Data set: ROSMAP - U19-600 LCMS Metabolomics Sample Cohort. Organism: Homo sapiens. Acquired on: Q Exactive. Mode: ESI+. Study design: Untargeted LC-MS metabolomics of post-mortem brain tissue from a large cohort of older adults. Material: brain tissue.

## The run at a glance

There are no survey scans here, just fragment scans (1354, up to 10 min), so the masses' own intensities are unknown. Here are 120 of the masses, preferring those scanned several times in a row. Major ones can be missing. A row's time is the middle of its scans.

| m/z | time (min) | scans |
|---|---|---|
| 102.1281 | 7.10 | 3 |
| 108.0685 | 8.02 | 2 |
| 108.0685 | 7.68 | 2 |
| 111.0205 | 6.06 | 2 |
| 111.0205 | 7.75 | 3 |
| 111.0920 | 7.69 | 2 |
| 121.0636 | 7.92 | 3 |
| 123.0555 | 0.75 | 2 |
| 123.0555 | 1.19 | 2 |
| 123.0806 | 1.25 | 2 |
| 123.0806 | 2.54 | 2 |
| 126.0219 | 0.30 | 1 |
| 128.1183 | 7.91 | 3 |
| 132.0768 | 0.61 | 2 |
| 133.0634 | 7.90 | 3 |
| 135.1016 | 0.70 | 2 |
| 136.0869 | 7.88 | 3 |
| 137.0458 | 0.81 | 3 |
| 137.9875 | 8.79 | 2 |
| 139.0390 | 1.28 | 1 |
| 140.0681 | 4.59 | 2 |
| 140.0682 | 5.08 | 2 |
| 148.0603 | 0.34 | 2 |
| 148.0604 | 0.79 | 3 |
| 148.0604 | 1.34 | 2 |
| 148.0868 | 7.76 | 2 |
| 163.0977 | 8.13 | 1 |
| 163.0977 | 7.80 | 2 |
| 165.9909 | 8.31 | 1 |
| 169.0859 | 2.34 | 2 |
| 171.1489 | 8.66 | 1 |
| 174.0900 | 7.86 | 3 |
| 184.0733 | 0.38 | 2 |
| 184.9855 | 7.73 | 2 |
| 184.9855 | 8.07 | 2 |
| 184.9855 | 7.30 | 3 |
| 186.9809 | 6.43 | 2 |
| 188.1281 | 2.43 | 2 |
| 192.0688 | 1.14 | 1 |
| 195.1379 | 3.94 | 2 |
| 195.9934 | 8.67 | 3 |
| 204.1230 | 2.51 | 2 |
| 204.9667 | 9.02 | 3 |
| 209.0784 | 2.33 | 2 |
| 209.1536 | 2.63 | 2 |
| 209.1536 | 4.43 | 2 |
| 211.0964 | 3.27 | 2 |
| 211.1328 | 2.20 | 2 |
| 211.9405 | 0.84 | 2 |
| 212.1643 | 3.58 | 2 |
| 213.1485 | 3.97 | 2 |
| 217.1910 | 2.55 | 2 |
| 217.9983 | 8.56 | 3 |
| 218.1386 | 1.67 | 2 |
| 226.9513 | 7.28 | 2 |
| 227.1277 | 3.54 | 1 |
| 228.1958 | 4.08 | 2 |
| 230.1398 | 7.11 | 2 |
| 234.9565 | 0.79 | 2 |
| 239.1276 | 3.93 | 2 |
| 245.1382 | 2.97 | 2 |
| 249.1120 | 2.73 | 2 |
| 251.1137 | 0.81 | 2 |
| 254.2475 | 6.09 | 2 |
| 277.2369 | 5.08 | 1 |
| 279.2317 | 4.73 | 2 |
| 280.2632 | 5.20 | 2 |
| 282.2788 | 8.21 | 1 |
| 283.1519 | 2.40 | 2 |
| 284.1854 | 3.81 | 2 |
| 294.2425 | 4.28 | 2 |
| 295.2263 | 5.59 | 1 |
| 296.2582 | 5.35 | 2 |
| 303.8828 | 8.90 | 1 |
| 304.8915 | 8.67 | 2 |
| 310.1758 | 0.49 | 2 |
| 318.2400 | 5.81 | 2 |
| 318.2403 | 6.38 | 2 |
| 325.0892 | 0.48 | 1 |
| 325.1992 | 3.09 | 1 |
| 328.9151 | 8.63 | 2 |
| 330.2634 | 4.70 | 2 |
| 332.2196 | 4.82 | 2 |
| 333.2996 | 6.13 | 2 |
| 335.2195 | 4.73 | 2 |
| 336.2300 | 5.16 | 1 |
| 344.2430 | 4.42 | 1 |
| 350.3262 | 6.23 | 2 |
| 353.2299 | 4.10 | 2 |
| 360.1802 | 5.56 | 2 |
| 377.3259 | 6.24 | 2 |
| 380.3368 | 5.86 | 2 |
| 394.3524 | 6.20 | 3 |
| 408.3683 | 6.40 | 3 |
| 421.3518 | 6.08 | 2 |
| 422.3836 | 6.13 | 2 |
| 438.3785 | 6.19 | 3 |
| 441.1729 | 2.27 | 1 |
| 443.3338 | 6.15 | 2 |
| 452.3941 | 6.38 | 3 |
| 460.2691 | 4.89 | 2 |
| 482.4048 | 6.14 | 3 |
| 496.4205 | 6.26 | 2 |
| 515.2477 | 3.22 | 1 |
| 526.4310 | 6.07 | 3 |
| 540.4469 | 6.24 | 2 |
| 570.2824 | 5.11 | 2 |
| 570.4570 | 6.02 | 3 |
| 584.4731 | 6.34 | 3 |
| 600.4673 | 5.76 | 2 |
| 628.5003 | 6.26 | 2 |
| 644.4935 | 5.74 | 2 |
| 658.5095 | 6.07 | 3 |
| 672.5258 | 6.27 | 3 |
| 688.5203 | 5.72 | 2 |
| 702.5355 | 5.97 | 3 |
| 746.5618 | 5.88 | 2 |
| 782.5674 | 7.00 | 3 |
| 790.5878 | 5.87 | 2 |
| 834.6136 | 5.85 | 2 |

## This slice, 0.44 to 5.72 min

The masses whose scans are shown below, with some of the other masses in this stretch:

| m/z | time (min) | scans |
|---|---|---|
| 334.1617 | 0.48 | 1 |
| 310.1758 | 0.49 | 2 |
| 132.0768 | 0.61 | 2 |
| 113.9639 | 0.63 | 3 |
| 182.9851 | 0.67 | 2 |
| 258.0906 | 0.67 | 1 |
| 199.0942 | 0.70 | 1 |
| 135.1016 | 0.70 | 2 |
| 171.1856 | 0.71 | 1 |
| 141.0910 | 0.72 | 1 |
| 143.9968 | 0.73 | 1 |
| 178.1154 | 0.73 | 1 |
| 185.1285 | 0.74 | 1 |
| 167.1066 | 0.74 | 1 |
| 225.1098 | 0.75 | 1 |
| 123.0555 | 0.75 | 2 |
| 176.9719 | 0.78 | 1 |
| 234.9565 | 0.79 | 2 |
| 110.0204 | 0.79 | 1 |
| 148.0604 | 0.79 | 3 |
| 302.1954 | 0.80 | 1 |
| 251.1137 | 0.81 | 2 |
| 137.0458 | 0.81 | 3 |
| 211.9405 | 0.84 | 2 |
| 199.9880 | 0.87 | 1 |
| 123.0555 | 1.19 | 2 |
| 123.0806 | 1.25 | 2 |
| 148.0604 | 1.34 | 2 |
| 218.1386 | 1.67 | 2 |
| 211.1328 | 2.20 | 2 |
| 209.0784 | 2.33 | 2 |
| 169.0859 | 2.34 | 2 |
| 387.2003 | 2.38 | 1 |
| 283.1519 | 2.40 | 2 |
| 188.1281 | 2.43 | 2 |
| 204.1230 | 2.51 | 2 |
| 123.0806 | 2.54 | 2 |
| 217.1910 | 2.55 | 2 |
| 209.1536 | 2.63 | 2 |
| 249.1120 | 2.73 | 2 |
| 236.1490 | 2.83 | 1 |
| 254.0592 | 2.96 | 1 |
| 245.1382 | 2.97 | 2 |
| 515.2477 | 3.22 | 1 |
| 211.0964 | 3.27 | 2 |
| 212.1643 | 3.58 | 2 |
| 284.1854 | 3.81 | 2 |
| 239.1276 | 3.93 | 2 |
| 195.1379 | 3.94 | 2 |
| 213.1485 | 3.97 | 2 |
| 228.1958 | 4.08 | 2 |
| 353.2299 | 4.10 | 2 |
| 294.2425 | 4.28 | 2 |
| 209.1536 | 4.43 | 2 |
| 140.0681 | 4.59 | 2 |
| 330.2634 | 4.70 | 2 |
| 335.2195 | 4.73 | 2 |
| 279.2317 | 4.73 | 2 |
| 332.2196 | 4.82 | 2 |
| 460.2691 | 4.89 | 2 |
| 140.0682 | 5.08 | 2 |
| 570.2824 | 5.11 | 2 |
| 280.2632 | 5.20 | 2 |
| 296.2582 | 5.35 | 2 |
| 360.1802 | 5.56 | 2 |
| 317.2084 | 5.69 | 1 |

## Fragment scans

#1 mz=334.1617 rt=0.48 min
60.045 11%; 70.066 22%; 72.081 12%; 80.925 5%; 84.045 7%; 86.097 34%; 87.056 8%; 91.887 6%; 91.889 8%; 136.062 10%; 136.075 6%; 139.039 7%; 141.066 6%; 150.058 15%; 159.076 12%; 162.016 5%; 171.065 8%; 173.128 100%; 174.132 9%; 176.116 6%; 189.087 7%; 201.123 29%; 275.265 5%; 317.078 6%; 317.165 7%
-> Likely formula C13H23N3O7 ([M+H]+, ion C13H24N3O7+). (p = 0.93).
Fragment ions: 60.045 = C2H6NO+; 70.066 = C4H8N+; 72.081 = C4H10N+; 84.045 = C4H6NO+; 86.097 = C5H12N+; 87.056 = C3H7N2O+; 136.075 = C8H10NO+; 139.039 = C7H7O3+; 141.066 = C6H9N2O2+; 159.076 = C6H11N2O3+; 171.065 = C8H11O4+; 173.128 = C8H17N2O2+; 189.087 = C7H13N2O4+; 201.123 = C9H17N2O3+

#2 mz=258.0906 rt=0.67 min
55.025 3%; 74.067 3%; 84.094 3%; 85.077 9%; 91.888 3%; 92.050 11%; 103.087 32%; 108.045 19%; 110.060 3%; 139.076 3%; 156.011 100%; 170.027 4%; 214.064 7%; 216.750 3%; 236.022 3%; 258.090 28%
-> Likely formula C10H15N3O3S ([M+H]+, ion C10H16N3O3S+). (p = 0.98). Likely class: Benzene and substituted derivatives.
Fragment ions: 85.077 = C4H9N2+; 92.050 = C6H6N+; 103.087 = C4H11N2O+; 108.045 = C6H6NO+; 156.011 = C6H6NO2S+; 214.064 = C8H12N3O2S+; 258.090 = C10H16N3O3S+ (precursor)

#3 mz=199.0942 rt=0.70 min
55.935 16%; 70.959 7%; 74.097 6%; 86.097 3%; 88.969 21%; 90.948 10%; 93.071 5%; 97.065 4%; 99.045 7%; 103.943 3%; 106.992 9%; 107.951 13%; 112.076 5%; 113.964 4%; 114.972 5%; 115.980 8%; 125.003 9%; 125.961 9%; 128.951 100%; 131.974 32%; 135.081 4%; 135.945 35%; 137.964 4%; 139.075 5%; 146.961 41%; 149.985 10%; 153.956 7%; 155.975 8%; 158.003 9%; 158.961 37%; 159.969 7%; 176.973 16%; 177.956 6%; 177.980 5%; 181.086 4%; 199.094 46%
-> The ion is C8H16NaO4+. Another ion of the same compound would help confirm this. Much of the strong signal is not assigned to this ion.

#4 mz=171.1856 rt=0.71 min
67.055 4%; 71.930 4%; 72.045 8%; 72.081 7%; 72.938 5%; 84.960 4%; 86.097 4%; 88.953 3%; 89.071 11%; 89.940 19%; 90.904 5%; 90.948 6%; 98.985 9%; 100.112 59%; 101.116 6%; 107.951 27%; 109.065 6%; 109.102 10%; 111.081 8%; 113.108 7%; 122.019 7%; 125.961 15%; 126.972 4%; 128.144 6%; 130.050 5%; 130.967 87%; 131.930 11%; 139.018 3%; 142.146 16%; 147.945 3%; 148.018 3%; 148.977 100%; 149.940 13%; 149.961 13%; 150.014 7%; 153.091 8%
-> Ion formula probably C10H23N2+. A better scan would help confirm this. Much of the strong signal is not assigned to this ion.

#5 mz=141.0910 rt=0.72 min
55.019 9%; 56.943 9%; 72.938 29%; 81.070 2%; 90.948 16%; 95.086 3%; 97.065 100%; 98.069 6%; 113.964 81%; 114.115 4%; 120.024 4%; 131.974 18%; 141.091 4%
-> The ion is C8H13O2+. Much of the strong signal is not assigned to this ion.

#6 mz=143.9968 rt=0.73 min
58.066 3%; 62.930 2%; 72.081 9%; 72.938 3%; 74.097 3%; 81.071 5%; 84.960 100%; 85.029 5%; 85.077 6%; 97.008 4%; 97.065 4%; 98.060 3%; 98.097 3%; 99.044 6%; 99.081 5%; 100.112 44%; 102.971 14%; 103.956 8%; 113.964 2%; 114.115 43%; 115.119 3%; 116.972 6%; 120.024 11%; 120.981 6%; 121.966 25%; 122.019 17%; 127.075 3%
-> Reads as inorganic or metal-containing ion. A better scan would help confirm this. (p = 0.78)

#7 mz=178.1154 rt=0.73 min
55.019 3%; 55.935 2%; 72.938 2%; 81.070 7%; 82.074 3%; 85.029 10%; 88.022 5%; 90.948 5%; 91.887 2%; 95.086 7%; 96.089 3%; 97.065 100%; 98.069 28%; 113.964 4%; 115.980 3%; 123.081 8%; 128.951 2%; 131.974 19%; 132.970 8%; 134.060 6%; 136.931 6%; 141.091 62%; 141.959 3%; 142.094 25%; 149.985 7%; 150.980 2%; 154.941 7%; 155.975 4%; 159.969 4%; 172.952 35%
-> Likely formula C8H16O4 ([M+H]+, ion C8H17O4+). What was isolated is the M+1 isotope of that ion. (p = 0.90)

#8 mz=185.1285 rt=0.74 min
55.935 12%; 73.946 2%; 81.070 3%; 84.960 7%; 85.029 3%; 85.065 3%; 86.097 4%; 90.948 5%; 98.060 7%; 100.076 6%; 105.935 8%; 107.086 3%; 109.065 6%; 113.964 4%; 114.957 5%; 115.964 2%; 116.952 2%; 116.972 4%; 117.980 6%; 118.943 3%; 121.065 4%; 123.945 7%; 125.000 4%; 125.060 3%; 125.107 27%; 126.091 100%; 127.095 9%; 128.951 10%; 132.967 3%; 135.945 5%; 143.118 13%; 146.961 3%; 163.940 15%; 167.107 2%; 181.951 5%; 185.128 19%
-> Likely formula C9H16N2O2 ([M+H]+, ion C9H17N2O2+). (p = 0.86).
Fragment ions: 98.060 = C5H8NO+; 100.076 = C5H10NO+; 109.065 = C7H9O+; 125.107 = C7H13N2+; 126.091 = C7H12NO+; 143.118 = C7H15N2O+; 185.128 = C9H17N2O2+ (precursor)
Structure candidates for C9H16N2O2 [M+H]+, most likely first: N-[3-(2-oxopyrrolidin-1-yl)propyl]acetamide, CC(=O)NCCCN1CCCC1=O 0.51; something else 0.49

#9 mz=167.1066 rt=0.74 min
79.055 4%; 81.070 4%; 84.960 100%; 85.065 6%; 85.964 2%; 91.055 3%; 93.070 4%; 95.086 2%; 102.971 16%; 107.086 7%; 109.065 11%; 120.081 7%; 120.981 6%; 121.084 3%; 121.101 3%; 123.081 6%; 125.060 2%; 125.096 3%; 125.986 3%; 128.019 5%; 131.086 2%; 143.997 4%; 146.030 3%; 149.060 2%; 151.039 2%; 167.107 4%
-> Likely formula C10H14O2 ([M+H]+, ion C10H15O2+). Much of the strong signal is not assigned to this ion.

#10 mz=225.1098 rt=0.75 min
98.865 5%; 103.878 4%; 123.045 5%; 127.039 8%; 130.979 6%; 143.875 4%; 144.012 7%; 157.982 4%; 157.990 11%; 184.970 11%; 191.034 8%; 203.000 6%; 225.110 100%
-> The ion is C10H18NaO4+. Another ion of the same compound would help confirm this.

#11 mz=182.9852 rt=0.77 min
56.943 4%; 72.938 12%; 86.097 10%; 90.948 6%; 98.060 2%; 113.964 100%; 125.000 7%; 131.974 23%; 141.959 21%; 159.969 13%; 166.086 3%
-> Reads as inorganic or metal-containing ion. (p = 0.80)

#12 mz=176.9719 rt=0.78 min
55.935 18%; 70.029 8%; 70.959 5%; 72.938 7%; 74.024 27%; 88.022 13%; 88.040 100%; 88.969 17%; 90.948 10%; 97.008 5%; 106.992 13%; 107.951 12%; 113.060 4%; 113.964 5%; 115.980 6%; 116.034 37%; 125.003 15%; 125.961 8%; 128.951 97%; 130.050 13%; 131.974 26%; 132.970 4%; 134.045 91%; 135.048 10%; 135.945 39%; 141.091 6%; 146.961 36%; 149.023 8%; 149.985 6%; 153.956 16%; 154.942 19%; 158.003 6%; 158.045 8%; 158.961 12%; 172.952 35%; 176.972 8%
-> Reads as inorganic or metal-containing ion. (p = 0.80)

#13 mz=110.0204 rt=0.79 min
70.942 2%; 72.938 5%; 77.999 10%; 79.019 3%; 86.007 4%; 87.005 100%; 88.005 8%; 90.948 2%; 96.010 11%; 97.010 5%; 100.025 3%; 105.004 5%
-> Reads as inorganic or metal-containing ion. A better scan would help confirm this. (p = 0.89)

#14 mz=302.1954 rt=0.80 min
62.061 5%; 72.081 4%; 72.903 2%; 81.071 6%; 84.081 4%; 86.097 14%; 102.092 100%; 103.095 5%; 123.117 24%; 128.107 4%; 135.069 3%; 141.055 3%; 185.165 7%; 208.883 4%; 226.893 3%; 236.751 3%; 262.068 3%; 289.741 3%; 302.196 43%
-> [M+H]+ of C15H27NO5; best candidate, uncertain: CC1(C)CC(OC(=O)CCC(=O)O)CC(C)(C)N1CCO. (p = 0.63).
Fragment ions: 62.061 = C2H8NO+; 72.081 = C4H10N+; 81.071 = C6H9+; 84.081 = C5H10N+; 86.097 = C5H12N+; 102.092 = C5H12NO+; 123.117 = C9H15+; 302.196 = C15H28NO5+ (precursor)
Structure candidates for C15H27NO5 [M+H]+, most likely first: CC1(C)CC(OC(=O)CCC(=O)O)CC(C)(C)N1CCO 0.63; CC1(C)CC(O)CC(C)(C)N1CCOC(=O)CCC(=O)O 0.05; CCON1C(C)(C)CC(OC(=O)CCC(=O)O)CC1(C)C 0.04; CC(O)N1C(C)(C)CC(OC(=O)CCC(=O)O)CC1(C)C 0.03; something else 0.25

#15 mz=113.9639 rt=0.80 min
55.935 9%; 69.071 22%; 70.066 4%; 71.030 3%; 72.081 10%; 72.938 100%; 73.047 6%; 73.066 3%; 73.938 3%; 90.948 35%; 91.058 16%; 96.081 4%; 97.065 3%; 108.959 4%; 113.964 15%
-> Reads as iron adduct ion (FeC2H4NO+). (p = 0.97)

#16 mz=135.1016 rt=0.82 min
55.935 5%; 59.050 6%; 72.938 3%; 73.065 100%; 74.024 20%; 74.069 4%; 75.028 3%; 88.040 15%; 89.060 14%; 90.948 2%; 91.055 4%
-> [M+H]+ of C6H14O3, probably 2-(2-Ethoxyethoxy)ethanol, CCOCCOCCO. (p = 0.82). Likely class: Organooxygen compounds.
Fragment ions: 59.050 = C3H7O+; 73.065 = C4H9O+ from *CCOCC; 89.060 = C4H9O2+
Structure candidates for C6H14O3 [M+H]+, most likely first: 2-(2-Ethoxyethoxy)ethanol, CCOCCOCCO 0.82; something else 0.18

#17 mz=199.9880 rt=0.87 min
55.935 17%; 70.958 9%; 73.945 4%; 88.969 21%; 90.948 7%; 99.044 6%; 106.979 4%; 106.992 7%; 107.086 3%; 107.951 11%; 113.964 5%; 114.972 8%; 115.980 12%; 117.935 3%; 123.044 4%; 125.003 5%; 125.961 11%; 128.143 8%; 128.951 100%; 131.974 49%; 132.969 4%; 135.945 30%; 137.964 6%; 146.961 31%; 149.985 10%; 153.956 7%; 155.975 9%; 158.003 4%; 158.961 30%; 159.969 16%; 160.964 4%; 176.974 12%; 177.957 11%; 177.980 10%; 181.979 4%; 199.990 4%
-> Reads as inorganic or metal-containing ion. (p = 0.80)

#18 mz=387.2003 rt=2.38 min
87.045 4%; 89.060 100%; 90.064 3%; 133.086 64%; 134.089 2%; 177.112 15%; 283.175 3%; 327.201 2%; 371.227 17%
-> Likely formula C19H30O8 ([M+H]+, ion C19H31O8+). (p = 0.94).
Fragment ions: 89.060 = C4H9O2+; 133.086 = C6H13O3+; 177.112 = C8H17O4+
Structure candidates for C19H30O8 [M+H]+, most likely first: CC(=O)CCC1=C(C)C(=O)C(OC2OC(CO)C(O)C(O)C2O)CC1(C)C 0.06; Citroside A, CC(=O)C=C=C1C(C)(C)CC(O)CC1(C)OC1OC(CO)C(O)C(O)C1O 0.05; CC(=O)C=C(O)C1=C(C)CC(OC2OC(CO)C(O)C(O)C2O)CC1(C)C 0.04; something else 0.85

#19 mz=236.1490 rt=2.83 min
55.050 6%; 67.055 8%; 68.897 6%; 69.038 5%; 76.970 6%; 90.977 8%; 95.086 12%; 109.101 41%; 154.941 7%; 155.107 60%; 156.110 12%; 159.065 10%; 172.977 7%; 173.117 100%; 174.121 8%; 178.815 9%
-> Likely formula C10H18O5 ([M+NH4]+, ion C10H22NO5+). (p = 0.94).
Fragment ions: 67.055 = C5H7+; 95.086 = C7H11+; 109.101 = C8H13+; 155.107 = C9H15O2+; 159.065 = C7H11O4+; 173.117 = C9H17O3+
Structure candidates for C10H18O5 [M+NH4]+, most likely first: 2-Hydroxydecanedioic acid, O=C(O)CCCCCCCC(O)C(=O)O 0.12; something else 0.88

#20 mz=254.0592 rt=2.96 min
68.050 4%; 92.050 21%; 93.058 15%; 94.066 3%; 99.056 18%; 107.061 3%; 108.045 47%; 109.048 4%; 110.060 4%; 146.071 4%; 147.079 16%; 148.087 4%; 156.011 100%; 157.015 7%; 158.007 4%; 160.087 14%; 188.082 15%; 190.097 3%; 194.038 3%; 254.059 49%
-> The ion is C10H12N3O3S+. (p = 1.00). Likely class: Benzene and substituted derivatives.
Fragment ions: 68.050 = C4H6N+; 92.050 = C6H6N+; 93.058 = C6H7N+•; 99.056 = C4H7N2O+; 108.045 = C6H6NO+; 146.071 = C8H8N3+; 147.079 = C8H9N3+•; 148.087 = C8H10N3+; 156.011 = C6H6NO2S+; 160.087 = C9H10N3+; 188.082 = C10H10N3O+; 254.059 = C10H12N3O3S+ (precursor)

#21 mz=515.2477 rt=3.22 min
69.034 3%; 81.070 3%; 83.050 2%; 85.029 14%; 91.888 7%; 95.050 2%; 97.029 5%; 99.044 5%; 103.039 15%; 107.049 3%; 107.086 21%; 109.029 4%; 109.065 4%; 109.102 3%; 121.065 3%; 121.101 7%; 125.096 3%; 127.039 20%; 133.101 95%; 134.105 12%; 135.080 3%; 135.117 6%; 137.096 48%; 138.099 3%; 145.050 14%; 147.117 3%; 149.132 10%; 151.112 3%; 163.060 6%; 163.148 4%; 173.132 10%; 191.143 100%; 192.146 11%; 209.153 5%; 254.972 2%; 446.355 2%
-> The ion is C25H39O11+. (p = 1.00). Likely class: Saccharolipids.
Fragment ions: 85.029 = C4H5O2+; 97.029 = C5H5O2+; 99.044 = C5H7O2+; 103.039 = C4H7O3+; 107.086 = C8H11+; 121.101 = C9H13+; 127.039 = C6H7O3+; 133.101 = C10H13+; 135.117 = C10H15+; 137.096 = C9H13O+; 145.050 = C6H9O4+; 149.132 = C11H17+; 163.060 = C6H11O5+; 173.132 = C13H17+; 191.143 = C13H19O+; 209.153 = C13H21O2+

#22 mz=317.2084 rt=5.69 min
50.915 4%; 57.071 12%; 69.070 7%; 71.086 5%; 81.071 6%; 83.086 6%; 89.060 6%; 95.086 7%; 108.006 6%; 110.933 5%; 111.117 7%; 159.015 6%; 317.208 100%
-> The ion is C18H30NaO3+. Another ion of the same compound would help confirm this. (p = 0.98).
Fragment ions: 57.071 = C4H9+; 69.070 = C5H9+; 71.086 = C5H11+; 81.071 = C6H9+; 83.086 = C6H11+; 95.086 = C7H11+; 111.117 = C8H15+; 317.208 = C18H30NaO3+ (precursor)

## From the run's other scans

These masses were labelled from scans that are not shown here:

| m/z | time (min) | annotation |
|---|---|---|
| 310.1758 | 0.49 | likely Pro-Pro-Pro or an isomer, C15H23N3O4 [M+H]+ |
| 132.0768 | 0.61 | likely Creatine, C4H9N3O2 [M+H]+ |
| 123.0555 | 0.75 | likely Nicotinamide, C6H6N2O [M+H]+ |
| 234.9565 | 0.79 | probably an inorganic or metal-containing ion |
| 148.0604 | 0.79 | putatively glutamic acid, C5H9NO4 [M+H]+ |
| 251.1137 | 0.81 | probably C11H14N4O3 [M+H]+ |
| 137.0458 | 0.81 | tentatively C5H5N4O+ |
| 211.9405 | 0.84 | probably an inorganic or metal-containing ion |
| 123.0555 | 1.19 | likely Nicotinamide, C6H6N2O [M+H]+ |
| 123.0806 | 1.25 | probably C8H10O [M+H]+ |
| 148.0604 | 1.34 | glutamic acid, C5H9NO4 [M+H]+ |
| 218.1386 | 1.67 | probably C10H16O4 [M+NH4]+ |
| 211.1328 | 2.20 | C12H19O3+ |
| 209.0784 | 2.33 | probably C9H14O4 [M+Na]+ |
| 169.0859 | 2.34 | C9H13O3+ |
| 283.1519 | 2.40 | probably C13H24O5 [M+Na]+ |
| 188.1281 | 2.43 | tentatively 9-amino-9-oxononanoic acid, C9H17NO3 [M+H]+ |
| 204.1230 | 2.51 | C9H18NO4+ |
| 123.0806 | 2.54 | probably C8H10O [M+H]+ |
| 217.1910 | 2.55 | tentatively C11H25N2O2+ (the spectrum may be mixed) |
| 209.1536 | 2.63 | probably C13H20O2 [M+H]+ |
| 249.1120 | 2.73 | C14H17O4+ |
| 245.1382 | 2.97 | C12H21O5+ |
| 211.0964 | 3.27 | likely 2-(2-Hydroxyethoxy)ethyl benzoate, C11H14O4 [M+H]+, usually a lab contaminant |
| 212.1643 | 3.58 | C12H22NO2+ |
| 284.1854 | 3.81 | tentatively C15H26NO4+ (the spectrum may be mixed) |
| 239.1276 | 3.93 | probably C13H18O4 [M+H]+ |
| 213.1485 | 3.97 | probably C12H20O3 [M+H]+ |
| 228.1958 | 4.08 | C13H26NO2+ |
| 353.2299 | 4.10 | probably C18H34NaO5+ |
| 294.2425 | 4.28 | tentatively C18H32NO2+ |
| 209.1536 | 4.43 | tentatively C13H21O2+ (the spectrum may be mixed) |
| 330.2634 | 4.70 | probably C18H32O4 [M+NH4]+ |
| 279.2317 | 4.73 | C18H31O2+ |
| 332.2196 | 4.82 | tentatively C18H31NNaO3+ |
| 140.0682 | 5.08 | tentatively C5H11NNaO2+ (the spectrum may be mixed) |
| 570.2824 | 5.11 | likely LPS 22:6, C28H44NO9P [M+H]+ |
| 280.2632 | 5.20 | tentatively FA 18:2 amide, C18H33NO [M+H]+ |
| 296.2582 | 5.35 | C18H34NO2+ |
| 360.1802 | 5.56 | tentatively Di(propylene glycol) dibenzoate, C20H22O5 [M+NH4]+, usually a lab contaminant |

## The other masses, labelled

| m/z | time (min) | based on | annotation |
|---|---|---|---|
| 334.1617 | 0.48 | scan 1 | probably C13H23N3O7 [M+H]+ |
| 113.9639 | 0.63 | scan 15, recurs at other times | probably an iron adduct ion (perhaps background, or a peak's tail) |
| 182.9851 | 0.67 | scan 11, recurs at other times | probably an inorganic or metal-containing ion (perhaps background, or a peak's tail) |
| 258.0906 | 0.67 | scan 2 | probably C10H15N3O3S [M+H]+ |
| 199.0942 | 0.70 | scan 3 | probably C8H16NaO4+ (the spectrum may be mixed) |
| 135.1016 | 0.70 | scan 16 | likely 2-(2-Ethoxyethoxy)ethanol, C6H14O3 [M+H]+, usually a lab contaminant |
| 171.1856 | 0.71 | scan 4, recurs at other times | tentatively C10H23N2+ (the spectrum may be mixed) (perhaps background, or a peak's tail) |
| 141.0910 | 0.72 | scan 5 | probably C8H13O2+ (the spectrum may be mixed) |
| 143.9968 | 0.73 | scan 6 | probably an inorganic or metal-containing ion |
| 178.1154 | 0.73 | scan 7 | perhaps an isotope peak of C8H17O4+ |
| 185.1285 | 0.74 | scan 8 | probably C9H16N2O2 [M+H]+ |
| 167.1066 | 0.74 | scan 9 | probably C10H14O2 [M+H]+ (the spectrum may be mixed) |
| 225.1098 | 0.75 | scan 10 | probably C10H18NaO4+ |
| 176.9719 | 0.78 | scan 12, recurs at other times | probably an inorganic or metal-containing ion (perhaps background, or a peak's tail) |
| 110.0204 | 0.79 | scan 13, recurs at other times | probably an inorganic or metal-containing ion (perhaps background, or a peak's tail) |
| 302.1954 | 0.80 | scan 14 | tentatively CC1(C)CC(OC(=O)CCC(=O)O)CC(C)(C)N1CCO, C15H27NO5 [M+H]+, usually a lab contaminant |
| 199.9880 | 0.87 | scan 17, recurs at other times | probably an inorganic or metal-containing ion (perhaps background, or a peak's tail) |
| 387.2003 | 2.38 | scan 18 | probably C19H30O8 [M+H]+ |
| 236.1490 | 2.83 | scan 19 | probably C10H18O5 [M+NH4]+ |
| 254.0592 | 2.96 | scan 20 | C10H12N3O3S+ |
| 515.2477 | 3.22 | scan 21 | C25H39O11+ |
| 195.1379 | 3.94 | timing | probably [M+H-H2O]+ of the molecule that gives 213.1485 (C12H20O3) |
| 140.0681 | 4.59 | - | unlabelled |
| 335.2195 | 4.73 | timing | probably [M+Na]+ of the molecule that gives 330.2634 (C18H32O4) |
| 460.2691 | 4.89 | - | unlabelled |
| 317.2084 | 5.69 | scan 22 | probably C18H30NaO3+ |

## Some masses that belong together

- At 3.97 min, 2 masses probably come from one molecule, C12H20O3: 213.1485 [M+H]+ and 195.1379 [M+H-H2O]+.
- At 4.70 min, 2 masses probably come from one molecule, C18H32O4: 330.2634 [M+NH4]+ and 335.2195 [M+Na]+.